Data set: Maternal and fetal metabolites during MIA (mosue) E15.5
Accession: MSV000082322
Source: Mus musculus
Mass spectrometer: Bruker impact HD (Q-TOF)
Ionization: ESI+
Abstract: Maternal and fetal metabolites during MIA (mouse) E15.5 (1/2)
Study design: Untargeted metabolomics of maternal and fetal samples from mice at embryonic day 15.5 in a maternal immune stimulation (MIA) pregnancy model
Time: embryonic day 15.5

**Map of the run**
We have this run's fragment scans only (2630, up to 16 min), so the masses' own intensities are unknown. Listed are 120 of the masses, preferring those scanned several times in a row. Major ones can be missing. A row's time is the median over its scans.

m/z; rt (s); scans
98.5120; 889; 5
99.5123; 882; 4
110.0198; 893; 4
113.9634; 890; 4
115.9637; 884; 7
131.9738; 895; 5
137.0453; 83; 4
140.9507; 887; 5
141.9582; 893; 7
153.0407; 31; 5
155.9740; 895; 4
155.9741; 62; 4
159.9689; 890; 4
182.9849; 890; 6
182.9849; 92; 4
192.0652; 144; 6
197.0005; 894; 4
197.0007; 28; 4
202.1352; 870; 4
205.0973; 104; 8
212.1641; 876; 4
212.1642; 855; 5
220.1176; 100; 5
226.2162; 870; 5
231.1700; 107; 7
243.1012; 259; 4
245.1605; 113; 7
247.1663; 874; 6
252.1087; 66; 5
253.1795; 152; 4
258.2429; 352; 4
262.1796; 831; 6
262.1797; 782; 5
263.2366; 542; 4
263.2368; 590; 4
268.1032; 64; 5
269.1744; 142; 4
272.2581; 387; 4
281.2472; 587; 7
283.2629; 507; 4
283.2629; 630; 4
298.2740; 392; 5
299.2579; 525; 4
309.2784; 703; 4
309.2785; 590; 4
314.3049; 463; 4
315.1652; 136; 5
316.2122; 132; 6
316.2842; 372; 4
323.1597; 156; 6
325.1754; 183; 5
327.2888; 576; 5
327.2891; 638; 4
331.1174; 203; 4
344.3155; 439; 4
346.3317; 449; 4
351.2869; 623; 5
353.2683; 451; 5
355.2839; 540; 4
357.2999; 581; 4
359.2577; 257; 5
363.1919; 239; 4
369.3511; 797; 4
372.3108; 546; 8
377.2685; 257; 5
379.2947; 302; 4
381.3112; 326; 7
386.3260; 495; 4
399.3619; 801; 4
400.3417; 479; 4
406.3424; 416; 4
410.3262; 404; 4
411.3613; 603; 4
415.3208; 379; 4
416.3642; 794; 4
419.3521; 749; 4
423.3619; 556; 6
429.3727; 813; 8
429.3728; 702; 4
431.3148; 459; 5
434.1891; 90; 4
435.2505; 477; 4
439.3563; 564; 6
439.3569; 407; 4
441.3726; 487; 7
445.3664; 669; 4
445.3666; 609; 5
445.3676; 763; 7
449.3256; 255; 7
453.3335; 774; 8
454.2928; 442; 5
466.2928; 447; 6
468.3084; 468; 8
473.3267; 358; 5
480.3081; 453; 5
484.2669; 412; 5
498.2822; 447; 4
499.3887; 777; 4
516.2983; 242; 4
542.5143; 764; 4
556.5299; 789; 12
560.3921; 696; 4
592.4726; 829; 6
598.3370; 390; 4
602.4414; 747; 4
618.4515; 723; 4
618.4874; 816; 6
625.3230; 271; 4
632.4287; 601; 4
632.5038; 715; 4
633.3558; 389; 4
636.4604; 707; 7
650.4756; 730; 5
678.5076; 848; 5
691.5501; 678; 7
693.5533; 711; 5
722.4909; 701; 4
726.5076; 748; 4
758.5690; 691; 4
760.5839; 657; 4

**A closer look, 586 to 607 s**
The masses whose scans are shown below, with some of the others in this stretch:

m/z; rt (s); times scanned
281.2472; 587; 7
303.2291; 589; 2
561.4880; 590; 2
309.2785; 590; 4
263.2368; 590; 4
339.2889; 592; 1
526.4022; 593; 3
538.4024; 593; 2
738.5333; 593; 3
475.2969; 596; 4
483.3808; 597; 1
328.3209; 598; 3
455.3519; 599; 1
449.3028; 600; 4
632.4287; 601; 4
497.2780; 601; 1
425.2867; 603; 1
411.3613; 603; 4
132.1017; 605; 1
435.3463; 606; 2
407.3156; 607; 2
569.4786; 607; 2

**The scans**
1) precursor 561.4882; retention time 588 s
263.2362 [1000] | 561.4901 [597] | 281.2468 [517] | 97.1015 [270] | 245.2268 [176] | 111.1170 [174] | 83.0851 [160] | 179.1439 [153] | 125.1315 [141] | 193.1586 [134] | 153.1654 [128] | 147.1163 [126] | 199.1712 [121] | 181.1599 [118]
Composition C36H65O4+; not identified further.
Fragment ions: 561.4901: C36H65O4+ precursor; 281.2468: C18H33O2+; 263.2362: C18H31O+; 245.2268: C18H29+; 193.1586: C13H21O+; 147.1163: C11H15+; 125.1315: C9H17+; 111.1170: C8H15+; 97.1015: C7H13+; 83.0851: C6H11+

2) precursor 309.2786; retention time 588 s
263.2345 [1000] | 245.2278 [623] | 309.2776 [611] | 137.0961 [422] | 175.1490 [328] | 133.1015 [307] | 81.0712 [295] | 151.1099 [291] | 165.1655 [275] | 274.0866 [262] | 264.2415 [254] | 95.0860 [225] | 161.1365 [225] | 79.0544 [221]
Composition C20H37O2+; not identified further.

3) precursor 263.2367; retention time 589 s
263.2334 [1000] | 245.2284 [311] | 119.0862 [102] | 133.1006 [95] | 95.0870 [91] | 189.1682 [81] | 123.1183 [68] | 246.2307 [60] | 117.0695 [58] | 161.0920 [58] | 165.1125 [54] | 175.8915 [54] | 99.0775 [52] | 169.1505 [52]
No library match. No confident formula. By mass alone: 133.1006 C10H13+.

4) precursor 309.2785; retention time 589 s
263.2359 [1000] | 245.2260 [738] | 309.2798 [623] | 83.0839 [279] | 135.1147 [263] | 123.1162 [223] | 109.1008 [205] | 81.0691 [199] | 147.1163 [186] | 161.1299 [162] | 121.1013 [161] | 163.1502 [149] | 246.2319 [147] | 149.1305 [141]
Likely the lipid FA 18:2 ethyl ester (C20H36O2, [M+H]+). This scan alone may not settle the call.
Fragment ions: 309.2798: C20H37O2+ precursor; 263.2359: C18H31O+ (loss of C2H6O); 245.2260: C18H29+; 147.1163: C11H15+; 123.1162: C9H15+; 121.1013: C9H13+; 109.1008: C8H13+; 81.0691: C6H9+

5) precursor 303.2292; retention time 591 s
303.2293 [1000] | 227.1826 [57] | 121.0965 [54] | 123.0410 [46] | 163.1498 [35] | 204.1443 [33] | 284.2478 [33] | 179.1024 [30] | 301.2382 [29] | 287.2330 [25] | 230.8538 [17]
Composition C18H32NaO2+; not identified further. Another ion of the same compound would help confirm this.

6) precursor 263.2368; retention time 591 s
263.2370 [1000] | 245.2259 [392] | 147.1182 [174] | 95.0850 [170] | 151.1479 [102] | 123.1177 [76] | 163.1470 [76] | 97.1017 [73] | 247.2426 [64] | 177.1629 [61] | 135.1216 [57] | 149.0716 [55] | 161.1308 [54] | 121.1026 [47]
Composition C18H31O+; not identified further. May be an in-source fragment.
Fragment ions: 263.2370: C18H31O+ precursor; 245.2259: C18H29+ (loss of H2O); 177.1629: C13H21+ (loss of C5H10O); 163.1470: C12H19+; 151.1479: C11H19+; 97.1017: C7H13+; 95.0850: C7H11+

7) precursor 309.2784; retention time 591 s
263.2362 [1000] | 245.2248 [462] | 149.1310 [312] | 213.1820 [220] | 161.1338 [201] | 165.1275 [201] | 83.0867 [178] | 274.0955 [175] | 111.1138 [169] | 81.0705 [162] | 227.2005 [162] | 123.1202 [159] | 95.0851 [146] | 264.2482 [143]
Likely the lipid FA 18:2 ethyl ester (C20H36O2, [M+H]+).

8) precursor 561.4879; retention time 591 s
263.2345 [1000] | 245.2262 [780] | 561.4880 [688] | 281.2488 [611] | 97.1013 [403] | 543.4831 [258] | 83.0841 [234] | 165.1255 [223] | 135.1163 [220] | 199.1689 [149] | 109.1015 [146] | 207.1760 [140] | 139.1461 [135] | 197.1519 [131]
Possibly a dimer of the ion at 281.2488. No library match. No confident formula. By mass alone: 135.1163 C10H15+, 109.1015 C8H13+, 97.1013 C7H13+.

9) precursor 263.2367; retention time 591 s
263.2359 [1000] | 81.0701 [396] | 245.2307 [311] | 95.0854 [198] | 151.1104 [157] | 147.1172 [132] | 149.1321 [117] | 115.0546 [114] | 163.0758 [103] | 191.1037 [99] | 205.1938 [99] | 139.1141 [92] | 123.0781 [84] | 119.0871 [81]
Composition C18H31O+; not identified further. May be an in-source fragment.

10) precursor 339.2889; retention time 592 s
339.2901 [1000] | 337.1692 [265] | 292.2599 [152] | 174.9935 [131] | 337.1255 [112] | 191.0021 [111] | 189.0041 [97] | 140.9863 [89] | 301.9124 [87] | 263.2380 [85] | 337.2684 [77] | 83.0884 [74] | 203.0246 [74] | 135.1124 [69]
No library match. No confident formula. By mass alone: 135.1124 C5H15N2O2+.

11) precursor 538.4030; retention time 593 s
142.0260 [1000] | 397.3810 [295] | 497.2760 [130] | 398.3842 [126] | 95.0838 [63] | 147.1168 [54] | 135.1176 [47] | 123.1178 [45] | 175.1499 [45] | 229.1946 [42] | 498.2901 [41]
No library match. No confident formula. By mass alone: 147.1168 C11H15+.

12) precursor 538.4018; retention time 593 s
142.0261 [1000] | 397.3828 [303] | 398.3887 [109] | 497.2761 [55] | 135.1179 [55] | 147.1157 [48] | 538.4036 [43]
Likely formula C31H56NO4P ([M+H]+, ion C31H57NO4P+). Likely class: Steroids and steroid derivatives.
Fragment ions: 538.4036: C31H57NO4P+ precursor; 397.3828: C29H49+; 147.1157: C11H15+; 142.0261: C2H9NO4P+

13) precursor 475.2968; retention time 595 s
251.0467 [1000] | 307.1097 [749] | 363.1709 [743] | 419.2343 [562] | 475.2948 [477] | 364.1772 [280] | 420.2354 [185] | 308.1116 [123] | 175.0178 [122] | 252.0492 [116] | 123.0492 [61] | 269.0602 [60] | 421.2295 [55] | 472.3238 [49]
Likely formula C28H43O4P ([M+H]+, ion C28H44O4P+).
Fragment ions: 475.2948: C28H44O4P+ precursor; 419.2343: C24H36O4P+ (loss of C4H8); 363.1709: C20H28O4P+; 307.1097: C16H20O4P+; 251.0467: C12H12O4P+

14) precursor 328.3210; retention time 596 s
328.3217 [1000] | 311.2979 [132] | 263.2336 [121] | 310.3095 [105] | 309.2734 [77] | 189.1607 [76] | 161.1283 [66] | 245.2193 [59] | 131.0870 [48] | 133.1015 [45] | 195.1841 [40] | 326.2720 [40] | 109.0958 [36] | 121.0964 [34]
Composition C20H42NO2+; not identified further.

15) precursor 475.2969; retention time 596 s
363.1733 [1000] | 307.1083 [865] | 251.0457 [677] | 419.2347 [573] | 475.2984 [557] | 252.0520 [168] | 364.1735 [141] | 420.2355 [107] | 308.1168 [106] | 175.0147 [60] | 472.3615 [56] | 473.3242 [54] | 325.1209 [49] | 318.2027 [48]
Likely formula C28H43O4P ([M+H]+, ion C28H44O4P+). Likely class: Organic phosphoric acids and derivatives.
Fragment ions: 475.2984: C28H44O4P+ precursor; 419.2347: C24H36O4P+ (loss of C4H8); 308.1168: C16H21O4P+•; 307.1083: C16H20O4P+; 251.0457: C12H12O4P+; 175.0147: C6H8O4P+

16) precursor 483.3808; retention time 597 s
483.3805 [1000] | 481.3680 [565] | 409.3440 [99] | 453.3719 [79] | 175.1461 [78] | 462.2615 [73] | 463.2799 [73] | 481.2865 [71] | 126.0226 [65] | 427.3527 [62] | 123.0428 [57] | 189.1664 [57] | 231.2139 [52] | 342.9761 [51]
Best ion formula, uncertain: C30H52NaO3+.

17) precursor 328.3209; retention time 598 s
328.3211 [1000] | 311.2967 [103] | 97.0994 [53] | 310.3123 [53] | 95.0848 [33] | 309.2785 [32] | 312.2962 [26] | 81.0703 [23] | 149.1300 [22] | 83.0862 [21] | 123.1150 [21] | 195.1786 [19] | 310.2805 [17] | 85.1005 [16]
Composition C20H42NO2+; not identified further.

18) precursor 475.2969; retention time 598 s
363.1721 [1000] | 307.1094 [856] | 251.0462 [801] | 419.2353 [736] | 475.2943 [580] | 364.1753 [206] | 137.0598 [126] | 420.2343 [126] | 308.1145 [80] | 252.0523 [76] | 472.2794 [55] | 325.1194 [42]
Likely formula C28H43O4P ([M+H]+, ion C28H44O4P+).
Fragment ions: 475.2943: C28H44O4P+ precursor; 419.2353: C24H36O4P+ (loss of C4H8); 363.1721: C20H28O4P+; 307.1094: C16H20O4P+; 251.0462: C12H12O4P+

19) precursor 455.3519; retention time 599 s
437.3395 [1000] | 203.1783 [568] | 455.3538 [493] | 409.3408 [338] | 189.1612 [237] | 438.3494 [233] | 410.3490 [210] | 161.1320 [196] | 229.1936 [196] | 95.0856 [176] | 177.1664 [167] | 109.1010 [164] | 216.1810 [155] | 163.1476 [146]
Composition C30H47O3+; not identified further.
Fragment ions: 455.3538: C30H47O3+ precursor; 438.3494: C30H46O2+•; 437.3395: C30H45O2+ (loss of H2O); 203.1783: C15H23+; 163.1476: C12H19+; 161.1320: C12H17+; 109.1010: C8H13+; 95.0856: C7H11+
Possible structures (probability): Betulonic acid, C=C(C)C1CCC2(C(=O)O)CCC3(C)C(CCC4C5(C)CCC(=O)C(C)(C)C5CCC43C)C12 as [M+H]+: 14%; Abruslactone A, CC12CC(OC1=O)C1(C)CCC3(C)C(=CCC4C5(C)CCC(O)C(C)(C)C5CCC43C)C1C2 as [M+H]+: 9%; Hederagenin, CC1(C)CCC2(C(=O)O)CCC3(C)C(=CCC4C5(C)CCC(O)C(C)(CO)C5CCC43C)C2C1 as [M+H-H2O]+: 5%; none of these: 72%

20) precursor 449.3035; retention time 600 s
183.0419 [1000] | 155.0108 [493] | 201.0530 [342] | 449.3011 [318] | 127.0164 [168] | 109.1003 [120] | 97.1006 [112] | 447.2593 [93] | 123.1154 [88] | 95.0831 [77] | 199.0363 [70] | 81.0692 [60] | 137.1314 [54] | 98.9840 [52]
Best ion formula, uncertain: C23H46O6P+.
Fragment ions: 449.3011: C23H46O6P+ precursor; 199.0363: C5H12O6P+; 183.0419: C5H12O5P+; 155.0108: C3H8O5P+; 137.1314: C10H17+; 109.1003: C8H13+; 98.9840: H4O4P+; 97.1006: C7H13+; 81.0692: C6H9+
Possible structures for C23H45O6P [M+H]+ (probability): CCCCCC=CCC=CCCCCCCCCOCC(O)COP(=O)(O)OCC (in silico): 10%; CCCCCCCCC=CCCCCCCCC1OCC(COP(=O)(OC)OC)O1: 5%; none of these: 85%

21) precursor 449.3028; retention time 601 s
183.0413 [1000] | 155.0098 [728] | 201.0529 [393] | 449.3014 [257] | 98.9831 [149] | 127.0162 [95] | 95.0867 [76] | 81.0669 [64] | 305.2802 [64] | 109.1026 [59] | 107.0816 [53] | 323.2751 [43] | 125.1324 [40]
Best ion formula, uncertain: C23H46O6P+.
Fragment ions: 449.3014: C23H46O6P+ precursor; 201.0529: C5H14O6P+; 183.0413: C5H12O5P+; 155.0098: C3H8O5P+; 127.0162: C2H8O4P+; 125.1324: C9H17+; 98.9831: H4O4P+
Possible structures for C23H45O6P [M+H]+ (probability): CCCCCC=CCC=CCCCCCCCCOCC(O)COP(=O)(O)OCC (in silico): 10%; CCCCCCCCC=CCCCCCCCC1OCC(COP(=O)(OC)OC)O1: 5%; none of these: 85%

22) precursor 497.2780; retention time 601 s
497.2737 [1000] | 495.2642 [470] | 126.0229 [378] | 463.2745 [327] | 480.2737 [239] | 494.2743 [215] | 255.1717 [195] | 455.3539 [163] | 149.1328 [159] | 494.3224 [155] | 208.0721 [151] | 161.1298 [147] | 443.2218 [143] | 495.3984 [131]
Comes out with scan 13, and together they fit one molecule, C28H43O4P, as [M+H]+ there and [M+Na]+ here. From this scan alone: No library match. No confident formula. By mass alone: 149.1328 C11H17+.

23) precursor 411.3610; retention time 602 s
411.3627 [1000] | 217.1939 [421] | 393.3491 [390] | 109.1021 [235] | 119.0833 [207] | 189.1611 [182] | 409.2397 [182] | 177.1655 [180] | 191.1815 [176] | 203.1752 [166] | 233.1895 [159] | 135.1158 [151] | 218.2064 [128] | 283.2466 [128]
Composition C29H47O+; not identified further.

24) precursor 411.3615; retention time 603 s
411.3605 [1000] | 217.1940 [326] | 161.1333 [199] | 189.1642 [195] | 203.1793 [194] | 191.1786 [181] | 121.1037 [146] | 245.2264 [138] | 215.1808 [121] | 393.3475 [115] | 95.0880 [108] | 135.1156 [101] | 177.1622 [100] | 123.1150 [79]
Composition C29H47O+; not identified further.

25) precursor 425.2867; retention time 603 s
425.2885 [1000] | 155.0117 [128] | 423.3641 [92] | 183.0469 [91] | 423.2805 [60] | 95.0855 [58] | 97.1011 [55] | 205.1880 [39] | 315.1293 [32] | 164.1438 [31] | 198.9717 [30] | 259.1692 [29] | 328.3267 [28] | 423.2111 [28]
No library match. No confident formula. By mass alone: 97.1011 C7H13+, 95.0855 C7H11+.

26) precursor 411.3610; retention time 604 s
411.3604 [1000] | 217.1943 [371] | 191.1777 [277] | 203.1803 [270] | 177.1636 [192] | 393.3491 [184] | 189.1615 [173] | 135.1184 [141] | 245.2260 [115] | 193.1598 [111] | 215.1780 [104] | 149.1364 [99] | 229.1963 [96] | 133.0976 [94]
Composition C29H47O+; not identified further. This scan alone may not settle the call.

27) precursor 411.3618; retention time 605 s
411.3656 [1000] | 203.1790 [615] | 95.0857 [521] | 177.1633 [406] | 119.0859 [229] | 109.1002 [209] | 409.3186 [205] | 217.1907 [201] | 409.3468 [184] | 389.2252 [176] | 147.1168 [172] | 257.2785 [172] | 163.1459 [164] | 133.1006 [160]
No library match. Ranked ion formulas (unconfirmed): C29H47O+, score 0.65. Assuming C29H47O+: assigned product ions: 203.1790 C15H23+, 177.1633 C13H21+, 147.1168 C11H15+, 133.1006 C10H13+, 119.0859 C9H11+, 109.1002 C8H13+, 95.0857 C7H11+.

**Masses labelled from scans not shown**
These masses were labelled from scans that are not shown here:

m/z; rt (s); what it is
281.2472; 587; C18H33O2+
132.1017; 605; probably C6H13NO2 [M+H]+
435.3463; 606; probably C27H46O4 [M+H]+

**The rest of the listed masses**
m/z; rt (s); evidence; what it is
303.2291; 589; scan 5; probably C18H32NaO2+
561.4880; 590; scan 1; C36H65O4+
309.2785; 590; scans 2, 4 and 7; likely FA 18:2 ethyl ester, C20H36O2 [M+H]+
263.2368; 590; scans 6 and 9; C18H31O+
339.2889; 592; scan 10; no label
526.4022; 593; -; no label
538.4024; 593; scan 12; probably C31H56NO4P [M+H]+
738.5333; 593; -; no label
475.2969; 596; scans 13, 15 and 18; probably C28H43O4P [M+H]+
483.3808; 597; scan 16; tentatively C30H52NaO3+
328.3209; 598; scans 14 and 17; probably C20H42NO2+
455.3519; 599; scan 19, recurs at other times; C30H47O3+ (perhaps background, or a peak's tail)
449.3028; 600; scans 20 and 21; tentatively C23H46O6P+
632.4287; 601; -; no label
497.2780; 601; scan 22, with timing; probably [M+Na]+ of the molecule that gives 475.2969 (C28H43O4P)
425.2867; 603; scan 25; no label
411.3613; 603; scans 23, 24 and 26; probably C29H47O+
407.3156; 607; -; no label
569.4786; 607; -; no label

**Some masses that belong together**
- At 596 s, 2 masses probably come from one molecule, C28H43O4P: 475.2969 [M+H]+ and 497.2780 [M+Na]+.